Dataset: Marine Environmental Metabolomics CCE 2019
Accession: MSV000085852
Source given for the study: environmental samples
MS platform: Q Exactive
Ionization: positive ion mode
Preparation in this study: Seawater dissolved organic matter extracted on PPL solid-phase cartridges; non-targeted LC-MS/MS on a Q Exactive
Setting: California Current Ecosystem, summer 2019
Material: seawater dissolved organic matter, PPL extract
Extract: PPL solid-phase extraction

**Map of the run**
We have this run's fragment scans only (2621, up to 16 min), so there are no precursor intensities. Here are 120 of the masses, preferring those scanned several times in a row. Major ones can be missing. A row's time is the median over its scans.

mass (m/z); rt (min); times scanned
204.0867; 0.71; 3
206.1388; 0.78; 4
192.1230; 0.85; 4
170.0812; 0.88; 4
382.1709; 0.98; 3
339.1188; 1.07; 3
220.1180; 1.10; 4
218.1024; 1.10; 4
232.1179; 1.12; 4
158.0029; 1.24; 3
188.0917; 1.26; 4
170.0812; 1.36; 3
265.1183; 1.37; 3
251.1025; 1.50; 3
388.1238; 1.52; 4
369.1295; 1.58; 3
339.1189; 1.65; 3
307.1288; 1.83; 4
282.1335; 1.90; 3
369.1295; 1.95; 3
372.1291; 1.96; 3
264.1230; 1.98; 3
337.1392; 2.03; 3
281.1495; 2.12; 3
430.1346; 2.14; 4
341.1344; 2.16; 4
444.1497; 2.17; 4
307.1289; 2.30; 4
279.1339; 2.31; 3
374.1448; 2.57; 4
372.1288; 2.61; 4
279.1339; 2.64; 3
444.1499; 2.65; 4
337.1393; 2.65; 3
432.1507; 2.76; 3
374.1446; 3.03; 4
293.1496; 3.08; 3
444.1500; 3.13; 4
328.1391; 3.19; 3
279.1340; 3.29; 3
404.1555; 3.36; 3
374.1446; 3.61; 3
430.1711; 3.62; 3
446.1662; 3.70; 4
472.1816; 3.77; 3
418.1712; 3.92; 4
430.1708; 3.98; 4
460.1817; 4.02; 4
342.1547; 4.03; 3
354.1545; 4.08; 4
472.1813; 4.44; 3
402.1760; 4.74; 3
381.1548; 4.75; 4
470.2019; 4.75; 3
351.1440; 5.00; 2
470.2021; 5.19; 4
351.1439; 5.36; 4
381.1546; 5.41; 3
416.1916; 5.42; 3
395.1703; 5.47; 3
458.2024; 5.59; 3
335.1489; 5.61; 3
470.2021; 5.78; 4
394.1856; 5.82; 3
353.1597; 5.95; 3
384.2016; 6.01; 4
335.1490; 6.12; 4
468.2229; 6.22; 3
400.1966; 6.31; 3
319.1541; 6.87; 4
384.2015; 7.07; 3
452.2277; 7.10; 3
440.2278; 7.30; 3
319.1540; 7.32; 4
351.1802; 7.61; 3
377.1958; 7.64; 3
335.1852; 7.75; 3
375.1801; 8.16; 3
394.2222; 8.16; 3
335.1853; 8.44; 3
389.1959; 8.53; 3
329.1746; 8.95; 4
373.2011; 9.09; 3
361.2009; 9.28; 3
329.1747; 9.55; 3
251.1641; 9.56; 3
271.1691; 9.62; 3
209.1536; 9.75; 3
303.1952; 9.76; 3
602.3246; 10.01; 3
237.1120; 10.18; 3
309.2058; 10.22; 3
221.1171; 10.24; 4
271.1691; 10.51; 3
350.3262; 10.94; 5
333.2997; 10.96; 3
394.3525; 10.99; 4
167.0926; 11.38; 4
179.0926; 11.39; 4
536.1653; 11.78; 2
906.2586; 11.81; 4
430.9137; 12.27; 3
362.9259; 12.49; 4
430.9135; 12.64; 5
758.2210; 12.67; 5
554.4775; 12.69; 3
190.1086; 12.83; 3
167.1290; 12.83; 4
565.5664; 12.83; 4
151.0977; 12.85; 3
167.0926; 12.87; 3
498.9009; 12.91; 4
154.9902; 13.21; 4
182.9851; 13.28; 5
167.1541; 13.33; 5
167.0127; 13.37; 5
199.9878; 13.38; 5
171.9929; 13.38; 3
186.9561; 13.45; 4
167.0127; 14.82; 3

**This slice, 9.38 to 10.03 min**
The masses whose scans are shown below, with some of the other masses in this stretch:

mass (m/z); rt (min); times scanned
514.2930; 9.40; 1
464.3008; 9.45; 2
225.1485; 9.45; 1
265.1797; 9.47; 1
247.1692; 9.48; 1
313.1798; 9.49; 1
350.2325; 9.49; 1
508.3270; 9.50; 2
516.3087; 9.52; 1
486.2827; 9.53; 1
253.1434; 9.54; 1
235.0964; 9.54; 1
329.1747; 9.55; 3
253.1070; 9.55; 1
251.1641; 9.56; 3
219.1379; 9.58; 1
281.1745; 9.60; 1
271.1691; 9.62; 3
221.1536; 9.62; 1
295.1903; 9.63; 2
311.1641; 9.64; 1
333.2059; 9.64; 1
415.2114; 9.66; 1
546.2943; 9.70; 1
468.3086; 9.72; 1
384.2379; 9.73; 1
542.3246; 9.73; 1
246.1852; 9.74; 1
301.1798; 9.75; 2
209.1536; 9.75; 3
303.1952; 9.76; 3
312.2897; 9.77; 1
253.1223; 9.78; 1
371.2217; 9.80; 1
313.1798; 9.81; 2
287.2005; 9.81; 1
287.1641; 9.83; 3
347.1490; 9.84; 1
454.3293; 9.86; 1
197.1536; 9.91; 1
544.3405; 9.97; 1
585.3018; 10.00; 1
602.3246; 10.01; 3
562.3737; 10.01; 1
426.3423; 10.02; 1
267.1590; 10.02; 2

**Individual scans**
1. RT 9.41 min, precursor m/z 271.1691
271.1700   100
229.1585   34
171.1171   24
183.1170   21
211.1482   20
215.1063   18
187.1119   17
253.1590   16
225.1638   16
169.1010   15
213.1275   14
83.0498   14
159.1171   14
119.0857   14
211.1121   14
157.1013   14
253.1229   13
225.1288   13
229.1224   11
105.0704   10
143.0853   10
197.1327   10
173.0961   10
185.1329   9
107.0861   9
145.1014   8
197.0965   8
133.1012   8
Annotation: The ion is C18H23O2+. Estimated probability 0.99.
Annotated peaks: m/z 83.0498 C5H7O+; m/z 105.0704 C8H9+; m/z 107.0861 C8H11+; m/z 119.0857 C9H11+; m/z 133.1012 C10H13+; m/z 143.0853 C11H11+; m/z 157.1013 C12H13+; m/z 159.1171 C12H15+; m/z 169.1010 C13H13+; m/z 171.1171 C13H15+; m/z 183.1170 C14H15+ (C4H8O2 lost); m/z 185.1329 C14H17+ (C4H6O2 lost); m/z 187.1119 C13H15O+ (C5H8O lost); m/z 197.0965 C14H13O+ (C4H10O lost); m/z 197.1327 C15H17+ (C3H6O2 lost); m/z 211.1121 C15H15O+ (C3H8O lost); m/z 211.1482 C16H19+ (C2H4O2 lost); m/z 213.1275 C15H17O+ (C3H6O lost); m/z 215.1063 C14H15O2+ (C4H8 lost); m/z 225.1288 C16H17O+ (C2H6O lost); m/z 225.1638 C17H21+ (CH2O2 lost); m/z 229.1224 C15H17O2+ (C3H6 lost); m/z 229.1585 C16H21O+ (C2H2O lost); m/z 253.1590 C18H21O+ (H2O lost); m/z 271.1700 C18H23O2+ (precursor)

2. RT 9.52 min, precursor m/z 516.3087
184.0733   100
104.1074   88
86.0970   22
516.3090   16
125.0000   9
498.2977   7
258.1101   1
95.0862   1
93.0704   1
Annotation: Fragments are those of a lysophosphatidylcholine. Mass fits LPC 18:4, C26H46NO7P, as [M+H]+.
Annotated peaks: m/z 86.0970 C5H12N+; m/z 104.1074 C5H14NO+; m/z 125.0000 C2H6O4P+; m/z 184.0733 C5H15NO4P+; m/z 498.2977 C26H45NO6P+ (H2O lost); m/z 516.3090 C26H47NO7P+ (precursor)

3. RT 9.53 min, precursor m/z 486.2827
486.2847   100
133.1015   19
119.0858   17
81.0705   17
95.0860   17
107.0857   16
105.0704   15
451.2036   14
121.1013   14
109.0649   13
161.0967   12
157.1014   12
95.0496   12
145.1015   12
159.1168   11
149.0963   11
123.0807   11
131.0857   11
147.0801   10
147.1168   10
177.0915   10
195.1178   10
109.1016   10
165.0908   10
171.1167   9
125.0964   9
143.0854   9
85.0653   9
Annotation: The ion is C26H41NNaO6+. This ion alone may not settle the call. Estimated probability 0.97.
Annotated peaks: m/z 81.0705 C6H9+; m/z 85.0653 C5H9O+; m/z 95.0496 C6H7O+; m/z 95.0860 C7H11+; m/z 105.0704 C8H9+; m/z 107.0857 C8H11+; m/z 109.0649 C7H9O+; m/z 109.1016 C8H13+; m/z 119.0858 C9H11+; m/z 121.1013 C9H13+; m/z 123.0807 C8H11O+; m/z 125.0964 C8H13O+; m/z 131.0857 C10H11+; m/z 133.1015 C10H13+; m/z 143.0854 C11H11+; m/z 147.0801 C10H11O+; m/z 147.1168 C11H15+; m/z 149.0963 C10H13O+; m/z 157.1014 C12H13+; m/z 159.1168 C12H15+; m/z 161.0967 C11H13O+; m/z 165.0908 C10H13O2+; m/z 171.1167 C13H15+; m/z 177.0915 C11H13O2+; m/z 195.1178 C15H15+; m/z 486.2847 C26H41NNaO6+ (precursor)

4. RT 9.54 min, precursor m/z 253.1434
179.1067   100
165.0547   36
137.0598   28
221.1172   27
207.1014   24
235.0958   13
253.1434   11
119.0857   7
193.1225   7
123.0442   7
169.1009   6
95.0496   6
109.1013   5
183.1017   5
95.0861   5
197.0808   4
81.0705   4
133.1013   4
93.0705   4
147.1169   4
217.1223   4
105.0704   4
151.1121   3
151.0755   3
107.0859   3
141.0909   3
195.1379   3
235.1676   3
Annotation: Likely formula C14H20O4 ([M+H]+, ion C14H21O4+). Estimated probability 0.96.
Annotated peaks: m/z 95.0496 C6H7O+; m/z 95.0861 C7H11+; m/z 109.1013 C8H13+; m/z 119.0857 C9H11+; m/z 123.0442 C7H7O2+; m/z 137.0598 C8H9O2+; m/z 165.0547 C9H9O3+ (C5H12O lost); m/z 169.1009 C13H13+; m/z 179.1067 C11H15O2+ (C3H6O2 lost); m/z 183.1017 C10H15O3+ (C4H6O lost); m/z 193.1225 C12H17O2+ (C2H4O2 lost); m/z 197.0808 C10H13O4+ (C4H8 lost); m/z 207.1014 C12H15O3+ (C2H6O lost); m/z 221.1172 C13H17O3+ (CH4O lost); m/z 253.1434 C14H21O4+ (precursor)

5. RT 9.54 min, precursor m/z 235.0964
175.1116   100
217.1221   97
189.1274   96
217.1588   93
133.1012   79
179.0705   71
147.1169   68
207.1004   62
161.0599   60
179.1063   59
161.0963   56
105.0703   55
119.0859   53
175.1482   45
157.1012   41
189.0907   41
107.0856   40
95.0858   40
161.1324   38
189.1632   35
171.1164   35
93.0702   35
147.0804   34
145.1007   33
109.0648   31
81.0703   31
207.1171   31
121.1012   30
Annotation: The ion is C13H15O4+. Estimated probability 0.99.
Annotated peaks: m/z 81.0703 C6H9+; m/z 93.0702 C7H9+; m/z 95.0858 C7H11+; m/z 105.0703 C8H9+; m/z 107.0856 C8H11+; m/z 109.0648 C7H9O+; m/z 119.0859 C9H11+; m/z 121.1012 C9H13+; m/z 133.1012 C10H13+; m/z 147.0804 C10H11O+ (C3H4O3 lost); m/z 147.1169 C11H15+ (C2O4 lost); m/z 157.1012 C12H13+ (CH2O4 lost); m/z 161.0599 C10H9O2+ (C3H6O2 lost); m/z 161.0963 C11H13O+ (C2H2O3 lost); m/z 179.0705 C10H11O3+ (C3H4O lost); m/z 179.1063 C11H15O2+ (C2O2 lost); m/z 189.0907 C12H13O2+ (CH2O2 lost)

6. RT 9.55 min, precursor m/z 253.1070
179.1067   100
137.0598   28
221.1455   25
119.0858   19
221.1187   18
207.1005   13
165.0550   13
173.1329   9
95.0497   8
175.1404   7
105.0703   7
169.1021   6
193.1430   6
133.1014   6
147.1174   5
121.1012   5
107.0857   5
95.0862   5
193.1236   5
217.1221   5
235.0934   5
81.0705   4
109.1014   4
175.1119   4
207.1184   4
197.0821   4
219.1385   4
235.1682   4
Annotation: Likely formula C13H16O5 ([M+H]+, ion C13H17O5+). Estimated probability 0.91.
Annotated peaks: m/z 81.0705 C6H9+; m/z 95.0497 C6H7O+; m/z 95.0862 C7H11+; m/z 105.0703 C8H9+; m/z 107.0857 C8H11+; m/z 109.1014 C8H13+; m/z 119.0858 C9H11+; m/z 121.1012 C9H13+; m/z 133.1014 C10H13+; m/z 137.0598 C8H9O2+; m/z 147.1174 C11H15+; m/z 165.0550 C9H9O3+ (C4H8O2 lost); m/z 175.1119 C12H15O+ (CH2O4 lost); m/z 179.1067 C11H15O2+ (C2H2O3 lost); m/z 197.0821 C10H13O4+ (C3H4O lost)

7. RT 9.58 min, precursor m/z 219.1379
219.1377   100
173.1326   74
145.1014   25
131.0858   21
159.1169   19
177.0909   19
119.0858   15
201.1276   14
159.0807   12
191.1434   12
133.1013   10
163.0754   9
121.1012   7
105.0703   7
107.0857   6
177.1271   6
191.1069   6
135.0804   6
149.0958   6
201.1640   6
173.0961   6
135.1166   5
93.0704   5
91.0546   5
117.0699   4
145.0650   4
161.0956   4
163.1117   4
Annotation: The ion is C14H19O2+. Estimated probability 1.00.
Annotated peaks: m/z 91.0546 C7H7+; m/z 93.0704 C7H9+; m/z 105.0703 C8H9+; m/z 107.0857 C8H11+; m/z 117.0699 C9H9+; m/z 119.0858 C9H11+; m/z 121.1012 C9H13+ (C5H6O2 lost); m/z 131.0858 C10H11+ (C4H8O2 lost); m/z 133.1013 C10H13+ (C4H6O2 lost); m/z 135.0804 C9H11O+ (C5H8O lost); m/z 135.1166 C10H15+ (C4H4O2 lost); m/z 145.0650 C10H9O+ (C4H10O lost); m/z 149.0958 C10H13O+ (C4H6O lost); m/z 159.0807 C11H11O+ (C3H8O lost); m/z 159.1169 C12H15+ (C2H4O2 lost); m/z 161.0956 C11H13O+ (C3H6O lost); m/z 163.0754 C10H11O2+ (C4H8 lost); m/z 163.1117 C11H15O+ (C3H4O lost); m/z 173.1326 C13H17+ (CH2O2 lost); m/z 177.0909 C11H13O2+ (C3H6 lost); m/z 177.1271 C12H17O+ (C2H2O lost); m/z 191.1069 C12H15O2+ (C2H4 lost); m/z 191.1434 C13H19O+ (CO lost); m/z 201.1276 C14H17O+ (H2O lost); m/z 219.1377 C14H19O2+ (precursor)

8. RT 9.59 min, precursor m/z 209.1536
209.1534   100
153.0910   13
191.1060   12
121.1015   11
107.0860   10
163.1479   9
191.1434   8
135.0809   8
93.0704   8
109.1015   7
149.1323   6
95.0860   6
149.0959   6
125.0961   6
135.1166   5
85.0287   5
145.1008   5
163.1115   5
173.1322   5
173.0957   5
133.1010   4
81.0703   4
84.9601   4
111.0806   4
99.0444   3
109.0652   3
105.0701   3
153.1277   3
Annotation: The ion is C13H21O2+. Estimated probability 1.00.
Annotated peaks: m/z 81.0703 C6H9+; m/z 85.0287 C4H5O2+; m/z 93.0704 C7H9+; m/z 95.0860 C7H11+; m/z 99.0444 C5H7O2+; m/z 105.0701 C8H9+; m/z 107.0860 C8H11+; m/z 109.0652 C7H9O+; m/z 109.1015 C8H13+; m/z 111.0806 C7H11O+ (C6H10O lost); m/z 121.1015 C9H13+ (C4H8O2 lost); m/z 125.0961 C8H13O+ (C5H8O lost); m/z 133.1010 C10H13+ (C3H8O2 lost); m/z 135.0809 C9H11O+ (C4H10O lost); m/z 135.1166 C10H15+ (C3H6O2 lost); m/z 149.0959 C10H13O+ (C3H8O lost); m/z 149.1323 C11H17+ (C2H4O2 lost); m/z 153.0910 C9H13O2+ (C4H8 lost); m/z 153.1277 C10H17O+ (C3H4O lost); m/z 163.1115 C11H15O+ (C2H6O lost); m/z 163.1479 C12H19+ (CH2O2 lost); m/z 173.1322 C13H17+ (2 H2O lost); m/z 191.1434 C13H19O+ (H2O lost); m/z 209.1534 C13H21O2+ (precursor)

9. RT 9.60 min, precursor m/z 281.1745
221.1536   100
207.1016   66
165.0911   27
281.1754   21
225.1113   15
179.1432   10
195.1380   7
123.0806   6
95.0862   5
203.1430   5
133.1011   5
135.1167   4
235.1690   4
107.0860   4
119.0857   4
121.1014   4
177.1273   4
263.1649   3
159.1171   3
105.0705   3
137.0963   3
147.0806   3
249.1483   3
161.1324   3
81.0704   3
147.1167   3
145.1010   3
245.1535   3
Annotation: Likely formula C16H24O4 ([M+H]+, ion C16H25O4+). Estimated probability 0.87.
Annotated peaks: m/z 95.0862 C7H11+; m/z 107.0860 C8H11+; m/z 123.0806 C8H11O+; m/z 133.1011 C10H13+; m/z 135.1167 C10H15+; m/z 165.0911 C10H13O2+; m/z 179.1432 C12H19O+; m/z 195.1380 C12H19O2+ (C4H6O2 lost); m/z 203.1430 C14H19O+ (C2H6O3 lost); m/z 207.1016 C12H15O3+ (C4H10O lost); m/z 221.1536 C14H21O2+ (C2H4O2 lost); m/z 235.1690 C15H23O2+ (CH2O2 lost); m/z 281.1754 C16H25O4+ (precursor)

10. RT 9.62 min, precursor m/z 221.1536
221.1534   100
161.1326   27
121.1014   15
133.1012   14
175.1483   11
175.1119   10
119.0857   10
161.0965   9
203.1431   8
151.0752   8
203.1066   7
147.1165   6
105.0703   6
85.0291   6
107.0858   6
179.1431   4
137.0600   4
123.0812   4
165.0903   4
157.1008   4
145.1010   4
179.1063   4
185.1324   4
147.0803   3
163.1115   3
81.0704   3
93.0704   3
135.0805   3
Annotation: The ion is C14H21O2+. Estimated probability 1.00.
Annotated peaks: m/z 81.0704 C6H9+; m/z 85.0291 C4H5O2+; m/z 93.0704 C7H9+; m/z 105.0703 C8H9+; m/z 107.0858 C8H11+; m/z 119.0857 C9H11+; m/z 121.1014 C9H13+; m/z 123.0812 C8H11O+ (C6H10O lost); m/z 133.1012 C10H13+ (C4H8O2 lost); m/z 135.0805 C9H11O+ (C5H10O lost); m/z 137.0600 C8H9O2+ (C6H12 lost); m/z 147.0803 C10H11O+ (C4H10O lost); m/z 147.1165 C11H15+ (C3H6O2 lost); m/z 151.0752 C9H11O2+ (C5H10 lost); m/z 157.1008 C12H13+; m/z 161.0965 C11H13O+ (C3H8O lost); m/z 161.1326 C12H17+ (C2H4O2 lost); m/z 163.1115 C11H15O+ (C3H6O lost); m/z 175.1119 C12H15O+ (C2H6O lost); m/z 175.1483 C13H19+ (CH2O2 lost); m/z 179.1063 C11H15O2+ (C3H6 lost); m/z 179.1431 C12H19O+ (C2H2O lost); m/z 185.1324 C14H17+ (2 H2O lost); m/z 203.1431 C14H19O+ (H2O lost); m/z 221.1534 C14H21O2+ (precursor)

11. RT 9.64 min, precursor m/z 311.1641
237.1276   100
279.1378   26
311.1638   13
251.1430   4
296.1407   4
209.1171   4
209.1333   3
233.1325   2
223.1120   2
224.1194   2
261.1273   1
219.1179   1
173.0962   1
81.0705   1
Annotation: The ion is C20H23O3+. Estimated probability 1.00.
Annotated peaks: m/z 237.1276 C17H17O+ (C3H6O2 lost); m/z 251.1430 C18H19O+ (C2H4O2 lost); m/z 279.1378 C19H19O2+ (CH4O lost); m/z 311.1638 C20H23O3+ (precursor)

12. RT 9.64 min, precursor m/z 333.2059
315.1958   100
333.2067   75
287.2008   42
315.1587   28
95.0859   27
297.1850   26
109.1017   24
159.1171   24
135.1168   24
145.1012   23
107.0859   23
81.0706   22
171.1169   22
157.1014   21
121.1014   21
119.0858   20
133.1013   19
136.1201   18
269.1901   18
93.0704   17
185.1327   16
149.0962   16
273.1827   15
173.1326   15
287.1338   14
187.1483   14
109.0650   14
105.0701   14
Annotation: Likely formula C20H28O4 ([M+H]+, ion C20H29O4+). Estimated probability 0.76.
Annotated peaks: m/z 81.0706 C6H9+; m/z 93.0704 C7H9+; m/z 95.0859 C7H11+; m/z 105.0701 C8H9+; m/z 107.0859 C8H11+; m/z 109.0650 C7H9O+; m/z 109.1017 C8H13+; m/z 119.0858 C9H11+; m/z 121.1014 C9H13+; m/z 133.1013 C10H13+; m/z 135.1168 C10H15+; m/z 149.0962 C10H13O+; m/z 157.1014 C12H13+; m/z 159.1171 C12H15+; m/z 171.1169 C13H15+; m/z 173.1326 C13H17+; m/z 185.1327 C14H17+; m/z 187.1483 C14H19+; m/z 269.1901 C19H25O+ (CH2O2 + H2O lost); m/z 287.2008 C19H27O2+ (CH2O2 lost); m/z 297.1850 C20H25O2+ (2 H2O lost); m/z 315.1958 C20H27O3+ (H2O lost); m/z 333.2067 C20H29O4+ (precursor)

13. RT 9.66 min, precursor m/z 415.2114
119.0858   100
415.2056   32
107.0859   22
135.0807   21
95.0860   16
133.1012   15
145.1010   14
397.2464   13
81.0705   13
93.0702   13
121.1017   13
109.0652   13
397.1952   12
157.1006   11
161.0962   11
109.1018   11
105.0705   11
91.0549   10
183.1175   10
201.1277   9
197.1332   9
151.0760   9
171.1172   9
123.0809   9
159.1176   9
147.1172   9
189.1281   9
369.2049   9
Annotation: The ion is C24H31O6+. Estimated probability 1.00.
Annotated peaks: m/z 81.0705 C6H9+; m/z 91.0549 C7H7+; m/z 93.0702 C7H9+; m/z 95.0860 C7H11+; m/z 105.0705 C8H9+; m/z 107.0859 C8H11+; m/z 109.0652 C7H9O+; m/z 109.1018 C8H13+; m/z 119.0858 C9H11+; m/z 121.1017 C9H13+; m/z 123.0809 C8H11O+; m/z 133.1012 C10H13+; m/z 135.0807 C9H11O+; m/z 147.1172 C11H15+; m/z 151.0760 C9H11O2+; m/z 159.1176 C12H15+; m/z 161.0962 C11H13O+; m/z 171.1172 C13H15+; m/z 183.1175 C14H15+; m/z 189.1281 C13H17O+; m/z 197.1332 C15H17+; m/z 201.1277 C14H17O+

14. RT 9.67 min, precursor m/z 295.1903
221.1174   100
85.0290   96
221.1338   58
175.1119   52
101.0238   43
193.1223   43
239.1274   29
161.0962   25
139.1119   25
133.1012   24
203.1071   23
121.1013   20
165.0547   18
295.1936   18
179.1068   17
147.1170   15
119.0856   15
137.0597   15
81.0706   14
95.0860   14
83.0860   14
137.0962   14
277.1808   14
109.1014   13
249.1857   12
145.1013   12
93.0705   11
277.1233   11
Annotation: Likely formula C17H26O4 ([M+H]+, ion C17H27O4+). Estimated probability 0.83.
Annotated peaks: m/z 81.0706 C6H9+; m/z 83.0860 C6H11+; m/z 85.0290 C4H5O2+; m/z 93.0705 C7H9+; m/z 95.0860 C7H11+; m/z 101.0238 C4H5O3+; m/z 109.1014 C8H13+; m/z 119.0856 C9H11+; m/z 121.1013 C9H13+; m/z 133.1012 C10H13+; m/z 137.0597 C8H9O2+; m/z 137.0962 C9H13O+; m/z 139.1119 C9H15O+; m/z 147.1170 C11H15+; m/z 161.0962 C11H13O+; m/z 165.0547 C9H9O3+; m/z 175.1119 C12H15O+; m/z 179.1068 C11H15O2+; m/z 193.1223 C12H17O2+; m/z 221.1174 C13H17O3+ (C4H10O lost); m/z 249.1857 C16H25O2+ (CH2O2 lost); m/z 277.1808 C17H25O3+ (H2O lost); m/z 295.1936 C17H27O4+ (precursor)

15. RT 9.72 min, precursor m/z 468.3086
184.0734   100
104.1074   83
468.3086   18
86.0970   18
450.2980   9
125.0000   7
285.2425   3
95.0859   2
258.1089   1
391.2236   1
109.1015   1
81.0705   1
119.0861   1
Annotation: Level 3: LPC 14:0 | C22H46NO7P | [M+H]+.
Annotated peaks: m/z 86.0970 C5H12N+; m/z 104.1074 C5H14NO+; m/z 125.0000 C2H6O4P+; m/z 184.0734 C5H15NO4P+; m/z 450.2980 C22H45NO6P+ (H2O lost); m/z 468.3086 C22H47NO7P+ (precursor)

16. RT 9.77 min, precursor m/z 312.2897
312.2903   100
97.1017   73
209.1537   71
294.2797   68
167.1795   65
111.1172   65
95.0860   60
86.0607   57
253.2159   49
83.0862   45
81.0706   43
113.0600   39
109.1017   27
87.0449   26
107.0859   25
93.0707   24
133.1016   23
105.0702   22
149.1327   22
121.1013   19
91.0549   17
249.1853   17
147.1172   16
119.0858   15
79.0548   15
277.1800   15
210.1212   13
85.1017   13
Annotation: The ion is C19H38NO2+. Estimated probability 0.98.
Annotated peaks: m/z 79.0548 C6H7+; m/z 81.0706 C6H9+; m/z 83.0862 C6H11+; m/z 85.1017 C6H13+; m/z 87.0449 C4H7O2+; m/z 91.0549 C7H7+; m/z 93.0707 C7H9+; m/z 95.0860 C7H11+; m/z 97.1017 C7H13+; m/z 105.0702 C8H9+; m/z 107.0859 C8H11+; m/z 109.1017 C8H13+; m/z 111.1172 C8H15+; m/z 113.0600 C6H9O2+; m/z 119.0858 C9H11+; m/z 121.1013 C9H13+; m/z 133.1016 C10H13+; m/z 147.1172 C11H15+; m/z 149.1327 C11H17+; m/z 167.1795 C12H23+; m/z 294.2797 C19H36NO+ (H2O lost); m/z 312.2903 C19H38NO2+ (precursor)

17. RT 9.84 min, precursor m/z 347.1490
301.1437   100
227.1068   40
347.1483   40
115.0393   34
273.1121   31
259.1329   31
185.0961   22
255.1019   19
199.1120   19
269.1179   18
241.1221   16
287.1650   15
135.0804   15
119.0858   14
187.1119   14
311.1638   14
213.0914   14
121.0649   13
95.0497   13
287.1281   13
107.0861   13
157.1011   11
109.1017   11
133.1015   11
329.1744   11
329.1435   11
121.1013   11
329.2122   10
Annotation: The ion is C19H23O6+. Estimated probability 0.97.
Annotated peaks: m/z 95.0497 C6H7O+; m/z 107.0861 C8H11+; m/z 109.1017 C8H13+; m/z 115.0393 C5H7O3+; m/z 119.0858 C9H11+; m/z 121.0649 C8H9O+; m/z 121.1013 C9H13+; m/z 133.1015 C10H13+; m/z 135.0804 C9H11O+; m/z 157.1011 C12H13+; m/z 185.0961 C13H13O+; m/z 187.1119 C13H15O+; m/z 199.1120 C14H15O+; m/z 213.0914 C14H13O2+; m/z 227.1068 C15H15O2+; m/z 241.1221 C16H17O2+; m/z 255.1019 C16H15O3+ (C3H8O3 lost); m/z 259.1329 C16H19O3+ (C3H4O3 lost); m/z 269.1179 C17H17O3+ (C2H6O3 lost); m/z 273.1121 C16H17O4+ (C3H6O2 lost); m/z 287.1281 C17H19O4+ (C2H4O2 lost); m/z 301.1437 C18H21O4+ (CH2O2 lost); m/z 347.1483 C19H23O6+ (precursor)

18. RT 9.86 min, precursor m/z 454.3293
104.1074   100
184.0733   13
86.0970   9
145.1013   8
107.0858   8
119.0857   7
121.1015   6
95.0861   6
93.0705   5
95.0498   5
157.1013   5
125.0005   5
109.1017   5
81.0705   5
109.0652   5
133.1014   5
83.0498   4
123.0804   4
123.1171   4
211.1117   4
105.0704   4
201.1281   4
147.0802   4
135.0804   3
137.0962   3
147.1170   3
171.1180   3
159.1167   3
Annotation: The ion is C22H49NO6P+. Estimated probability 1.00.
Annotated peaks: m/z 81.0705 C6H9+; m/z 83.0498 C5H7O+; m/z 86.0970 C5H12N+; m/z 93.0705 C7H9+; m/z 95.0498 C6H7O+; m/z 95.0861 C7H11+; m/z 104.1074 C5H14NO+; m/z 107.0858 C8H11+; m/z 109.0652 C7H9O+; m/z 109.1017 C8H13+; m/z 119.0857 C9H11+; m/z 121.1015 C9H13+; m/z 123.0804 C8H11O+; m/z 123.1171 C9H15+; m/z 125.0005 C2H6O4P+; m/z 133.1014 C10H13+; m/z 157.1013 C12H13+; m/z 184.0733 C5H15NO4P+

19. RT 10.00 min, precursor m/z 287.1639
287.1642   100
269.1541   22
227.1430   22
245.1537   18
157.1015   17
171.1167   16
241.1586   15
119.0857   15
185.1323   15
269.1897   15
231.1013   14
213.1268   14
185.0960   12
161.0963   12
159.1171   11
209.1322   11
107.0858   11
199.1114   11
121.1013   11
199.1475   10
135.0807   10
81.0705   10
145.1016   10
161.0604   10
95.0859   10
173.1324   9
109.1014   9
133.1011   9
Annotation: The ion is C18H23O3+. Estimated probability 1.00.
Annotated peaks: m/z 81.0705 C6H9+; m/z 95.0859 C7H11+; m/z 107.0858 C8H11+; m/z 109.1014 C8H13+; m/z 119.0857 C9H11+; m/z 121.1013 C9H13+; m/z 133.1011 C10H13+; m/z 135.0807 C9H11O+; m/z 157.1015 C12H13+; m/z 159.1171 C12H15+; m/z 161.0604 C10H9O2+; m/z 161.0963 C11H13O+; m/z 171.1167 C13H15+; m/z 173.1324 C13H17+; m/z 185.0960 C13H13O+; m/z 185.1323 C14H17+; m/z 199.1114 C14H15O+ (C4H8O2 lost); m/z 209.1322 C16H17+ (C2H6O3 lost); m/z 227.1430 C16H19O+ (C2H4O2 lost); m/z 231.1013 C14H15O3+ (C4H8 lost); m/z 241.1586 C17H21O+ (CH2O2 lost); m/z 245.1537 C16H21O2+ (C2H2O lost); m/z 269.1541 C18H21O2+ (H2O lost); m/z 287.1642 C18H23O3+ (precursor)

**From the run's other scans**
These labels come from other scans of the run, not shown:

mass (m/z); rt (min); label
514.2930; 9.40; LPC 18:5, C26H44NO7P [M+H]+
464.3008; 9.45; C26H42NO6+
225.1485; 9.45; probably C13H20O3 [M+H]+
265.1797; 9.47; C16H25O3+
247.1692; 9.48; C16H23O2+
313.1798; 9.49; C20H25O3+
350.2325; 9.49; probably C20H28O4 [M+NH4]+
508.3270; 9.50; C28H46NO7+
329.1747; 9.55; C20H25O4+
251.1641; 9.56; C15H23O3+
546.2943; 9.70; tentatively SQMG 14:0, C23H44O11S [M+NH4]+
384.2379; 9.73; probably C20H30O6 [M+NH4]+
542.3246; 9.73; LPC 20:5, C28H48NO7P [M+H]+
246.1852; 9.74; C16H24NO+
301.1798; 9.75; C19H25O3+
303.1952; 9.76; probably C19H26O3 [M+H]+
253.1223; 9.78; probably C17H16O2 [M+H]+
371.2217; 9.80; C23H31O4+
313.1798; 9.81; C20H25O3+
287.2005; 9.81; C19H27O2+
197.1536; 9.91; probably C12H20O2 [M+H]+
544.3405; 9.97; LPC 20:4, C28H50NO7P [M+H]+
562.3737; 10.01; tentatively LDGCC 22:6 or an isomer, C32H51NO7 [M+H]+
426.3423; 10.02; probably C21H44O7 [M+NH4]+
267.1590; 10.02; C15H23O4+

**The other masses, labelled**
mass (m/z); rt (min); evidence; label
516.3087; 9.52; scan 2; LPC 18:4, C26H46NO7P [M+H]+
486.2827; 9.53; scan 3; probably C26H41NNaO6+
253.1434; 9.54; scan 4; probably C14H20O4 [M+H]+
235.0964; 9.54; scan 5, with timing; probably [M+H-H2O]+ of the molecule that gives 253.1070 (C13H16O5)
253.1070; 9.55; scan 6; probably C13H16O5 [M+H]+
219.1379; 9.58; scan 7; C14H19O2+
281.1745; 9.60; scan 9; probably C16H24O4 [M+H]+
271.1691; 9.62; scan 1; C18H23O2+
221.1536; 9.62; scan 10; C14H21O2+
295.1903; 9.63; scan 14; probably C17H26O4 [M+H]+
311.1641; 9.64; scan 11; C20H23O3+
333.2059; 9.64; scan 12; probably C20H28O4 [M+H]+
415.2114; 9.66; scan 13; C24H31O6+
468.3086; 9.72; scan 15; LPC 14:0, C22H46NO7P [M+H]+
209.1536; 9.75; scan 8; C13H21O2+
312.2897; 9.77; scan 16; C19H38NO2+
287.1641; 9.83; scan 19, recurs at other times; C18H23O3+ (perhaps background, or a peak's tail)
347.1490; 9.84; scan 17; C19H23O6+
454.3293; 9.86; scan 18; C22H49NO6P+
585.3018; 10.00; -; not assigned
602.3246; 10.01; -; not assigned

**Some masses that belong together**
- At 9.55 min, 2 masses probably come from one molecule, C13H16O5: 253.1070 [M+H]+ and 235.0964 [M+H-H2O]+.